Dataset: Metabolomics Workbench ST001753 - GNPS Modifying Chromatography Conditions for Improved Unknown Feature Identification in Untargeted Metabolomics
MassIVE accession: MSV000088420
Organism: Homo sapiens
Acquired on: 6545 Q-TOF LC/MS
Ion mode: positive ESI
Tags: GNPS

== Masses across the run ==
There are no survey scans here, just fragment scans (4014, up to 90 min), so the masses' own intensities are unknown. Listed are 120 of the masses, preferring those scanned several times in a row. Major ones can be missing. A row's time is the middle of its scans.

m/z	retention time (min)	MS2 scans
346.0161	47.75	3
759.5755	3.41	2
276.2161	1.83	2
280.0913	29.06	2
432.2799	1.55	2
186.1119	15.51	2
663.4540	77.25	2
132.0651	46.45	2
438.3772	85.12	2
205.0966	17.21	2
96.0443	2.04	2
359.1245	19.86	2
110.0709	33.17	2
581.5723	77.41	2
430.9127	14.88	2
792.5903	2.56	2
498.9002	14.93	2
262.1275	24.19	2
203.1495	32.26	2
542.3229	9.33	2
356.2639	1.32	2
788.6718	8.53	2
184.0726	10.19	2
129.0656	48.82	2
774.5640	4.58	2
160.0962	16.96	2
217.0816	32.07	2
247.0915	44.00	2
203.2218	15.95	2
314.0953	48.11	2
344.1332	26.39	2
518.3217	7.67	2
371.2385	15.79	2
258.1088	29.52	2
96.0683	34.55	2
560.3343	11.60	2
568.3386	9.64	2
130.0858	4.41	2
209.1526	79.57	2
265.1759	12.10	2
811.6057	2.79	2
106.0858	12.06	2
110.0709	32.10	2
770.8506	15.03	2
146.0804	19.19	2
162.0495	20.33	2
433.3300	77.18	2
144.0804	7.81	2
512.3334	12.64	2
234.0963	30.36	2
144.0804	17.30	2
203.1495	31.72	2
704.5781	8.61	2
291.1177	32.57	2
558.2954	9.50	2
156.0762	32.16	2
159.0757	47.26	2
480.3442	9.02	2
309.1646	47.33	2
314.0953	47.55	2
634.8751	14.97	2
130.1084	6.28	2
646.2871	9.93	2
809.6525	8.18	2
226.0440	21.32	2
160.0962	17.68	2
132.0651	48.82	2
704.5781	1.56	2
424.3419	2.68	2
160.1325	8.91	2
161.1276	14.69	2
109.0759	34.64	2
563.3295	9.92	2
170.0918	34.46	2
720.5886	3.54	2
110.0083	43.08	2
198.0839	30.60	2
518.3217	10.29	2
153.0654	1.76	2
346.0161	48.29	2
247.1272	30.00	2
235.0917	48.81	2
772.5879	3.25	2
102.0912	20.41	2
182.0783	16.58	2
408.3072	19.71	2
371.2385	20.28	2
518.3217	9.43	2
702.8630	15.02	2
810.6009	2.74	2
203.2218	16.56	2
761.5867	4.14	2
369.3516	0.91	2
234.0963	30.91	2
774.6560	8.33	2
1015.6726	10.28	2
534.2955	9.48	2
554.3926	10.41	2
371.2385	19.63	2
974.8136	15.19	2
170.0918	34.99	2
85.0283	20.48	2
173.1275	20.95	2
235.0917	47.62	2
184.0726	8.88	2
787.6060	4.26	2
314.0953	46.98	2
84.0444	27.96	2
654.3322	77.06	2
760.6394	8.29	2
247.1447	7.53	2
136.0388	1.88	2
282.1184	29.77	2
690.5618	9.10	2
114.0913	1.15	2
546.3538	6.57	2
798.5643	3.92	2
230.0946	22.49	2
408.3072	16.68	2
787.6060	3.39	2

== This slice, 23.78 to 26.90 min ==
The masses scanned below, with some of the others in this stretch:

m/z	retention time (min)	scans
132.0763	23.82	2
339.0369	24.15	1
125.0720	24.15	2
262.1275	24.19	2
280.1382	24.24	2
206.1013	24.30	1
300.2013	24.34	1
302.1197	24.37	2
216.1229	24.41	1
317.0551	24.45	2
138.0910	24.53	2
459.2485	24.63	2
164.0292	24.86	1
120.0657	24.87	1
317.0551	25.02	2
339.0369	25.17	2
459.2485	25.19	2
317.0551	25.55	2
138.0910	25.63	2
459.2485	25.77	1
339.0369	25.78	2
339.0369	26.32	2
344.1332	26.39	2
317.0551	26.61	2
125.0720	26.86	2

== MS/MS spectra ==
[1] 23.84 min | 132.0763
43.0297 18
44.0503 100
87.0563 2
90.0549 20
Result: C4H9N3O2, seen as [M+H]+; assigned to Creatine, CN(CC(=O)O)C(=N)N.
Annotated peaks:
- 44.0503 = C2H6N+
- 90.0549 = C3H8NO2+
Possible structures for C4H9N3O2 [M+H]+ (probability):
- Creatine, CN(CC(=O)O)C(=N)N 0.91
- something else 0.09

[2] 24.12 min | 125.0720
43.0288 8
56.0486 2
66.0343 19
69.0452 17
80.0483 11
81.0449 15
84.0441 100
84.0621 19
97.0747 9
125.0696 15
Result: Low-mass fragments fit 84.0441 C4H6NO+, 81.0449 C4H5N2+, 69.0452 C3H5N2+, 66.0343 C4H4N+.

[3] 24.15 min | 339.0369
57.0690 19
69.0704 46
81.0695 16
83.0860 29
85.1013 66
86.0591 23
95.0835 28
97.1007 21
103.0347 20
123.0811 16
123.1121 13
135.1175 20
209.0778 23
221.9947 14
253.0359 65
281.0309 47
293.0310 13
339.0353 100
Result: Losses from the precursor: CH2O2 to 293.0310, C3H2O3 to 253.0359. Low-mass fragments fit 135.1175 C10H15+, 123.0811 C8H11O+, 97.1007 C7H13+, 86.0591 C4H8NO+, 85.1013 C6H13+, 83.0860 C6H11+, 81.0695 C6H9+, 69.0704 C5H9+, 57.0690 C4H9+.

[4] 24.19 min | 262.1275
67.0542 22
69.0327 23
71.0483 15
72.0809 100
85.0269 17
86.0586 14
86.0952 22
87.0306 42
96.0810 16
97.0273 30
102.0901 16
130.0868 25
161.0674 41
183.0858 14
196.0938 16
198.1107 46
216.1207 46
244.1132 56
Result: Ion formula C11H20NO6+; adduct and structure open. Class: Carboxylic acids and derivatives.
Annotated peaks:
- 67.0542 = C5H7+
- 69.0327 = C4H5O+
- 71.0483 = C4H7O+
- 72.0809 = C4H10N+
- 96.0810 = C6H10N+
- 97.0273 = C5H5O2+
- 130.0868 = C6H12NO2+
- 183.0858 = C6H15O6+
Possible structures for C11H21NO7 [M+H-H2O]+ (probability):
- N-(1-Deoxy-1-fructosyl)valine, CC(C)C(NCC1(O)OC(CO)C(O)C1O)C(=O)O 0.07
- CC(C)C(NCC(=O)C(O)C(O)C(O)CO)C(=O)O 0.07
- N-(1-deoxy-fructopyranos-1-yl)-valine betaine, CC(C)C(NCC1(O)OCC(O)C(O)C1O)C(=O)O 0.04
- something else 0.82

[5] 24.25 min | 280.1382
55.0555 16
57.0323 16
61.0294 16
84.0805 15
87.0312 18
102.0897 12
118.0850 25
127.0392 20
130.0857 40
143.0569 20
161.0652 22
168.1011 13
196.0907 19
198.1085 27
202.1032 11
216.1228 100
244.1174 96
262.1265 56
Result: Ion C11H22NO7+, likely [M+H]+ of C11H21NO7; structure open. Class: Carboxylic acids and derivatives.
Annotated peaks:
- 84.0805 = C5H10N+
- 118.0850 = C5H12NO2+
- 127.0392 = C6H7O3+
- 130.0857 = C6H12NO2+
- 168.1011 = C9H14NO2+
- 216.1228 = C10H18NO4+
- 244.1174 = C11H18NO5+
- 262.1265 = C11H20NO6+
Possible structures for C11H21NO7 [M+H]+ (probability):
- CC(C)C(NCC(=O)C(O)C(O)C(O)CO)C(=O)O 0.22
- N-(1-Deoxy-1-fructosyl)valine, CC(C)C(NCC1(O)OC(CO)C(O)C1O)C(=O)O 0.20
- N-(1-deoxy-fructopyranos-1-yl)-valine betaine, CC(C)C(NCC1(O)OCC(O)C(O)C1O)C(=O)O 0.19
- CC(C)C(NC(C=O)C(O)C(O)C(O)CO)C(=O)O 0.08
- something else 0.31

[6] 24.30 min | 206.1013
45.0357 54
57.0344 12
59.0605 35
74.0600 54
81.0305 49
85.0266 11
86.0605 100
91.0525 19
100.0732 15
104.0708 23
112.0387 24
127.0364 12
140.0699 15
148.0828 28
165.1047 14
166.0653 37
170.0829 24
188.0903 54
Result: Ion formula C8H16NO5+; adduct and structure open.

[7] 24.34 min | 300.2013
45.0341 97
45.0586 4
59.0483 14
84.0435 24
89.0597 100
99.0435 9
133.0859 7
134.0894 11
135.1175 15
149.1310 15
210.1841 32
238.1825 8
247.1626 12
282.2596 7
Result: Ion formula C12H30NO7+; adduct and structure open.
Annotated peaks:
- 45.0341 = C2H5O+
- 59.0483 = C3H7O+
- 89.0597 = C4H9O2+
- 99.0435 = C5H7O2+
- 133.0859 = C6H13O3+
- 135.1175 = C10H15+

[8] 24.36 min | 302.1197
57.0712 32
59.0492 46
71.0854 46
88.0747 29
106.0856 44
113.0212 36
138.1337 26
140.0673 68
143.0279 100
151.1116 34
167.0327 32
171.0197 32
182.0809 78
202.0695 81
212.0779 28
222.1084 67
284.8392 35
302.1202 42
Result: Losses from the precursor: C6H10O5 to 140.0673. Low-mass fragments fit 106.0856 C4H12NO2+, 88.0747 C4H10NO+, 71.0854 C5H11+, 59.0492 C3H7O+.

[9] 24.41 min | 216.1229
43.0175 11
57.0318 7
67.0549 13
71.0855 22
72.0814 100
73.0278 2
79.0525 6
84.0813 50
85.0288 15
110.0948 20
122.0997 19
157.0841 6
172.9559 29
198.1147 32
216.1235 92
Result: Ion formula C10H18NO4+; adduct and structure open.
Annotated peaks:
- 43.0175 = C2H3O+
- 67.0549 = C5H7+
- 71.0855 = C5H11+
- 72.0814 = C4H10N+
- 84.0813 = C5H10N+
- 85.0288 = C4H5O2+
- 216.1235 = precursor
Possible structures for C10H17NO4 [M+H]+ (probability):
- methyl (2S)-3-methyl-2-(3-oxobutanoylamino)butanoate, COC(=O)C(NC(=O)CC(C)=O)C(C)C 0.07
- 6-[(2-hydroxy-2-methylpropyl)amino]-6-oxohex-4-enoic acid, CC(C)(O)CNC(=O)C=CCCC(=O)O 0.03
- something else 0.90

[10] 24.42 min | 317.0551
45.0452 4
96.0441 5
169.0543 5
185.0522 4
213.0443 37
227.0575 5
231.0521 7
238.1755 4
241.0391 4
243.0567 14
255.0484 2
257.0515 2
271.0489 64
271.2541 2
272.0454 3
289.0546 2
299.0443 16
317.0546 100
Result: Losses from the precursor: H2O to 299.0443, CH2O2 to 271.0489. Ranked ion formulas (unconfirmed): C10H13N4O6S+, score 0.16.

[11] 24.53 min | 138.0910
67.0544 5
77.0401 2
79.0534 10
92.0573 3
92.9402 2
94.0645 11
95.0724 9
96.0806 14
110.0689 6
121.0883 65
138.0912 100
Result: Ion C8H12NO+, likely [M+H]+ of C8H11NO; structure open.
Annotated peaks:
- 67.0544 = C5H7+
- 79.0534 = C6H7+
- 94.0645 = C6H8N+
- 96.0806 = C6H10N+
- 121.0883 = C8H11N+•
- 138.0912 = precursor
Possible structures (probability):
- 2,4,6-Trimethylpyridine 1-oxide, Cc1cc(C)[n+]([O-])c(C)c1 as [M+H]+ 0.25
- 1-hydroxy-2,4,5-trimethylpyridin-1-ium, Cc1cc(C)[n+](O)cc1C as [M]+ 0.13
- 1-hydroxy-2,3,6-trimethylpyridin-1-ium, Cc1ccc(C)[n+](O)c1C as [M]+ 0.09
- 1-hydroxy-2,3,4-trimethylpyridin-1-ium, Cc1cc[n+](O)c(C)c1C as [M]+ 0.07
- 2,3,5-trimethyl-1-oxidopyridin-1-ium, Cc1cc(C)c(C)[n+]([O-])c1 as [M+H]+ 0.04
- something else 0.42

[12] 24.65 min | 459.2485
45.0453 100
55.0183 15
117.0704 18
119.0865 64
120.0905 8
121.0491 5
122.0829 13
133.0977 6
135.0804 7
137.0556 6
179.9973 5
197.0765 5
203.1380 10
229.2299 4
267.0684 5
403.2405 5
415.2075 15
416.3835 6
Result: Low-mass fragments fit 135.0804 C9H11O+, 117.0704 C9H9+, 55.0183 C3H3O+.

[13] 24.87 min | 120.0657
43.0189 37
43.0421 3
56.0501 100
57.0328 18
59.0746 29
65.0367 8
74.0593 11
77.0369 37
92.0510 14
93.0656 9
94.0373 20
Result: Ion C4H10NO3+, likely [M+H]+ of C4H9NO3; structure open.

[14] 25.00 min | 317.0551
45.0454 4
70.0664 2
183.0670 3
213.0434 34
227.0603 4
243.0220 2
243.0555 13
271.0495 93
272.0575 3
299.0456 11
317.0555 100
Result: Losses from the precursor: H2O to 299.0456, CH2O2 to 271.0495, C2H2O3 to 243.0555. Ranked ion formulas (unconfirmed): C15H10FN2O5+, score 0.68. The first would be C15H9FN2O5 as [M+H]+. If C15H10FN2O5+: assigned product ions: 299.0456 C15H8FN2O4+, 271.0495 C14H8FN2O3+, 243.0555 C13H8FN2O2+, 227.0603 C13H8FN2O+.

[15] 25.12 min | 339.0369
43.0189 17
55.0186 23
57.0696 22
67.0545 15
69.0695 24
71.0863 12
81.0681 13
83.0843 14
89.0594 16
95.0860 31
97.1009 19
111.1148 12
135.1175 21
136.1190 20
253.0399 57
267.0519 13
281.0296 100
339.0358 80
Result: Low-mass fragments fit 135.1175 C10H15+, 97.1009 C7H13+, 95.0860 C7H11+, 89.0594 C4H9O2+, 71.0863 C5H11+, 69.0695 C5H9+, 67.0545 C5H7+, 57.0696 C4H9+, 55.0186 C3H3O+.

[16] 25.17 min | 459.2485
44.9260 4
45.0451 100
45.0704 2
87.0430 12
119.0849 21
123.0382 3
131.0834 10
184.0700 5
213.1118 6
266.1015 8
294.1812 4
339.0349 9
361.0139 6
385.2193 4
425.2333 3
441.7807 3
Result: Low-mass fragments fit 119.0849 C9H11+, 87.0430 C4H7O2+.

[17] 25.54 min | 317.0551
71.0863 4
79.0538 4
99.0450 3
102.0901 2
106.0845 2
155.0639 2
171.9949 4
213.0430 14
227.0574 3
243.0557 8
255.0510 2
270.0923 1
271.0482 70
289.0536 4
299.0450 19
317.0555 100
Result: Losses from the precursor: H2O to 299.0450, C2H2O3 to 243.0557. Low-mass fragments fit 79.0538 C6H7+, 71.0863 C5H11+. Ranked ion formulas (unconfirmed): C10H13N4O6S+, score 0.12.

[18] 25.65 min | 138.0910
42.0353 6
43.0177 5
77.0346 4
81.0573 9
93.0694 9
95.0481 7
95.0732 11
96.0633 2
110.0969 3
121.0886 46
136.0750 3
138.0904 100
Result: Ion C8H12NO+, likely [M+H]+ of C8H11NO; structure open.
Annotated peaks:
- 43.0177 = C2H3O+
- 93.0694 = C7H9+
- 95.0481 = C6H7O+
- 110.0969 = C7H12N+
- 121.0886 = C8H11N+•
- 138.0904 = precursor
Possible structures (probability):
- 2,4,6-Trimethylpyridine 1-oxide, Cc1cc(C)[n+]([O-])c(C)c1 as [M+H]+ 0.25
- 1-hydroxy-2,4,5-trimethylpyridin-1-ium, Cc1cc(C)[n+](O)cc1C as [M]+ 0.13
- 1-hydroxy-2,3,6-trimethylpyridin-1-ium, Cc1ccc(C)[n+](O)c1C as [M]+ 0.09
- 1-hydroxy-2,3,4-trimethylpyridin-1-ium, Cc1cc[n+](O)c(C)c1C as [M]+ 0.07
- 2,3,5-trimethyl-1-oxidopyridin-1-ium, Cc1cc(C)c(C)[n+]([O-])c1 as [M+H]+ 0.04
- something else 0.42

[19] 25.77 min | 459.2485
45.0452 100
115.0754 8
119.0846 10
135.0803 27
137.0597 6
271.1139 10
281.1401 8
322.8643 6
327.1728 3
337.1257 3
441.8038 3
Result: Low-mass fragments fit 119.0846 C9H11+, 115.0754 C6H11O2+. Ranked ion formulas (unconfirmed): C25H35N2O6+, score 0.21.

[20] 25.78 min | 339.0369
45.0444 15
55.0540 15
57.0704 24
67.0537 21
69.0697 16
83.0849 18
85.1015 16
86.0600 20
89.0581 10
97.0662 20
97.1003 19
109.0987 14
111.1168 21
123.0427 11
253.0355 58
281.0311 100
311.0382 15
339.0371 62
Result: Losses from the precursor: C3H2O3 to 253.0355. Low-mass fragments fit 111.1168 C8H15+, 97.1003 C7H13+, 86.0600 C4H8NO+, 85.1015 C6H13+, 83.0849 C6H11+, 69.0697 C5H9+, 67.0537 C5H7+, 57.0704 C4H9+, 55.0540 C4H7+.

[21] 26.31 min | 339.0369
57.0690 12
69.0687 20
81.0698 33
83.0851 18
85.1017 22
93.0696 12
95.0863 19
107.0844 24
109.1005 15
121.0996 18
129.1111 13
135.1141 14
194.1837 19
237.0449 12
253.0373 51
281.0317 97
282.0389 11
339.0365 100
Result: Losses from the precursor: C3H2O3 to 253.0373. Low-mass fragments fit 109.1005 C8H13+, 95.0863 C7H11+, 93.0696 C7H9+, 85.1017 C6H13+, 83.0851 C6H11+, 81.0698 C6H9+, 69.0687 C5H9+, 57.0690 C4H9+. Ranked ion formulas (unconfirmed): C11H15O10S+, score 0.18.

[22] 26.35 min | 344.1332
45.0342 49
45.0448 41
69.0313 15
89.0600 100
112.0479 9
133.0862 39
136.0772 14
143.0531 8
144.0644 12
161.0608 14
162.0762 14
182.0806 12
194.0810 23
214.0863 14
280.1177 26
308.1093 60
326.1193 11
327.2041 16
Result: Tentatively N-Fructosyl tyrosine, O=C(O)C(Cc1ccc(O)cc1)NCC1(O)OC(CO)C(O)C1O or a related isomer (C15H21NO8, [M+H]+).
Annotated peaks:
- 45.0342 = C2H5O+
- 89.0600 = C4H9O2+
- 133.0862 = C6H13O3+
- 144.0644 = C6H10NO3+
- 162.0762 = C6H12NO4+
- 182.0806 = C9H12NO3+
- 194.0810 = C10H12NO3+
- 214.0863 = C13H12NO2+
- 280.1177 = C14H18NO5+
Possible structures for C15H21NO8 [M+H]+ (probability):
- N-Fructosyl tyrosine, O=C(O)C(Cc1ccc(O)cc1)NCC1(O)OC(CO)C(O)C1O 0.07
- N-(1-deoxy-fructopyranos-1-yl)-tyrosine betaine, O=C(O)C(Cc1ccc(O)cc1)NCC1(O)OCC(O)C(O)C1O 0.07
- something else 0.86

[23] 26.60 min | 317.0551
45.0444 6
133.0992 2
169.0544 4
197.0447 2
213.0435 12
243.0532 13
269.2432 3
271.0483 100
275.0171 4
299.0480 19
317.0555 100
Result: Ranked ion formulas (unconfirmed): C10H13N4O6S+, score 0.14.

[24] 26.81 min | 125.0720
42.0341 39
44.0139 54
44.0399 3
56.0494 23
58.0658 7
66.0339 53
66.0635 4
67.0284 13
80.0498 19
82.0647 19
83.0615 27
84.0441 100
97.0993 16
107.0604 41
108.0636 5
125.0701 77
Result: Losses from the precursor: C2H2O to 83.0615, CH3NO to 80.0498. Low-mass fragments fit 107.0604 C6H7N2+, 84.0441 C4H6NO+, 82.0647 C5H8N+, 80.0498 C5H6N+, 67.0284 C3H3N2+, 66.0339 C4H4N+, 58.0658 C3H8N+, 56.0494 C3H6N+, 42.0341 C2H4N+.

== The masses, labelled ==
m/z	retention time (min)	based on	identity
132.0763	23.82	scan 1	Creatine, C4H9N3O2 [M+H]+
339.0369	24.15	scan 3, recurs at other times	not assigned (perhaps background, or a peak's tail)
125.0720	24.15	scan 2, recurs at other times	not assigned (perhaps background, or a peak's tail)
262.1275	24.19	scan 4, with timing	probably [M+H-H2O]+ of the molecule that gives 280.1382 (C11H21NO7)
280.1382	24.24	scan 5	probably C11H21NO7 [M+H]+
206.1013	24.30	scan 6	probably C8H16NO5+
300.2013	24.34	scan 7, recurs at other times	C12H30NO7+ (perhaps background, or a peak's tail)
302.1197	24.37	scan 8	not assigned
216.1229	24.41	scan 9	C10H18NO4+
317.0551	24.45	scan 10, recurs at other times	not assigned (perhaps background, or a peak's tail)
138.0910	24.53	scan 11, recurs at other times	probably C8H11NO [M+H]+ (perhaps background, or a peak's tail)
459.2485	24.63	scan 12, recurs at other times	not assigned (perhaps background, or a peak's tail)
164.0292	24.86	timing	probably [M+2Na-H]+ of the molecule that gives 120.0657 (C4H9NO3)
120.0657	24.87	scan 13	probably C4H9NO3 [M+H]+
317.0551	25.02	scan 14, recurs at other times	not assigned (perhaps background, or a peak's tail)
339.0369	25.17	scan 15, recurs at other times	not assigned (perhaps background, or a peak's tail)
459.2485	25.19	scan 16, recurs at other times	not assigned (perhaps background, or a peak's tail)
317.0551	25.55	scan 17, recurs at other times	not assigned (perhaps background, or a peak's tail)
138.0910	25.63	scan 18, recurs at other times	probably C8H11NO [M+H]+ (perhaps background, or a peak's tail)
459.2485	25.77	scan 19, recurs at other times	not assigned (perhaps background, or a peak's tail)
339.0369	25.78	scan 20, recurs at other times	not assigned (perhaps background, or a peak's tail)
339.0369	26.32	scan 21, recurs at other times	not assigned (perhaps background, or a peak's tail)
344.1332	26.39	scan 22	tentatively N-Fructosyl tyrosine or an isomer, C15H21NO8 [M+H]+
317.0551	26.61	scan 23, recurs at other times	not assigned (perhaps background, or a peak's tail)
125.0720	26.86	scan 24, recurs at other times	not assigned (perhaps background, or a peak's tail)

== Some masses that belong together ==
- At 24.24 min, 2 masses probably come from one molecule, C11H21NO7: 280.1382 [M+H]+ and 262.1275 [M+H-H2O]+.
- At 24.87 min, 2 masses probably come from one molecule, C4H9NO3: 120.0657 [M+H]+ and 164.0292 [M+2Na-H]+.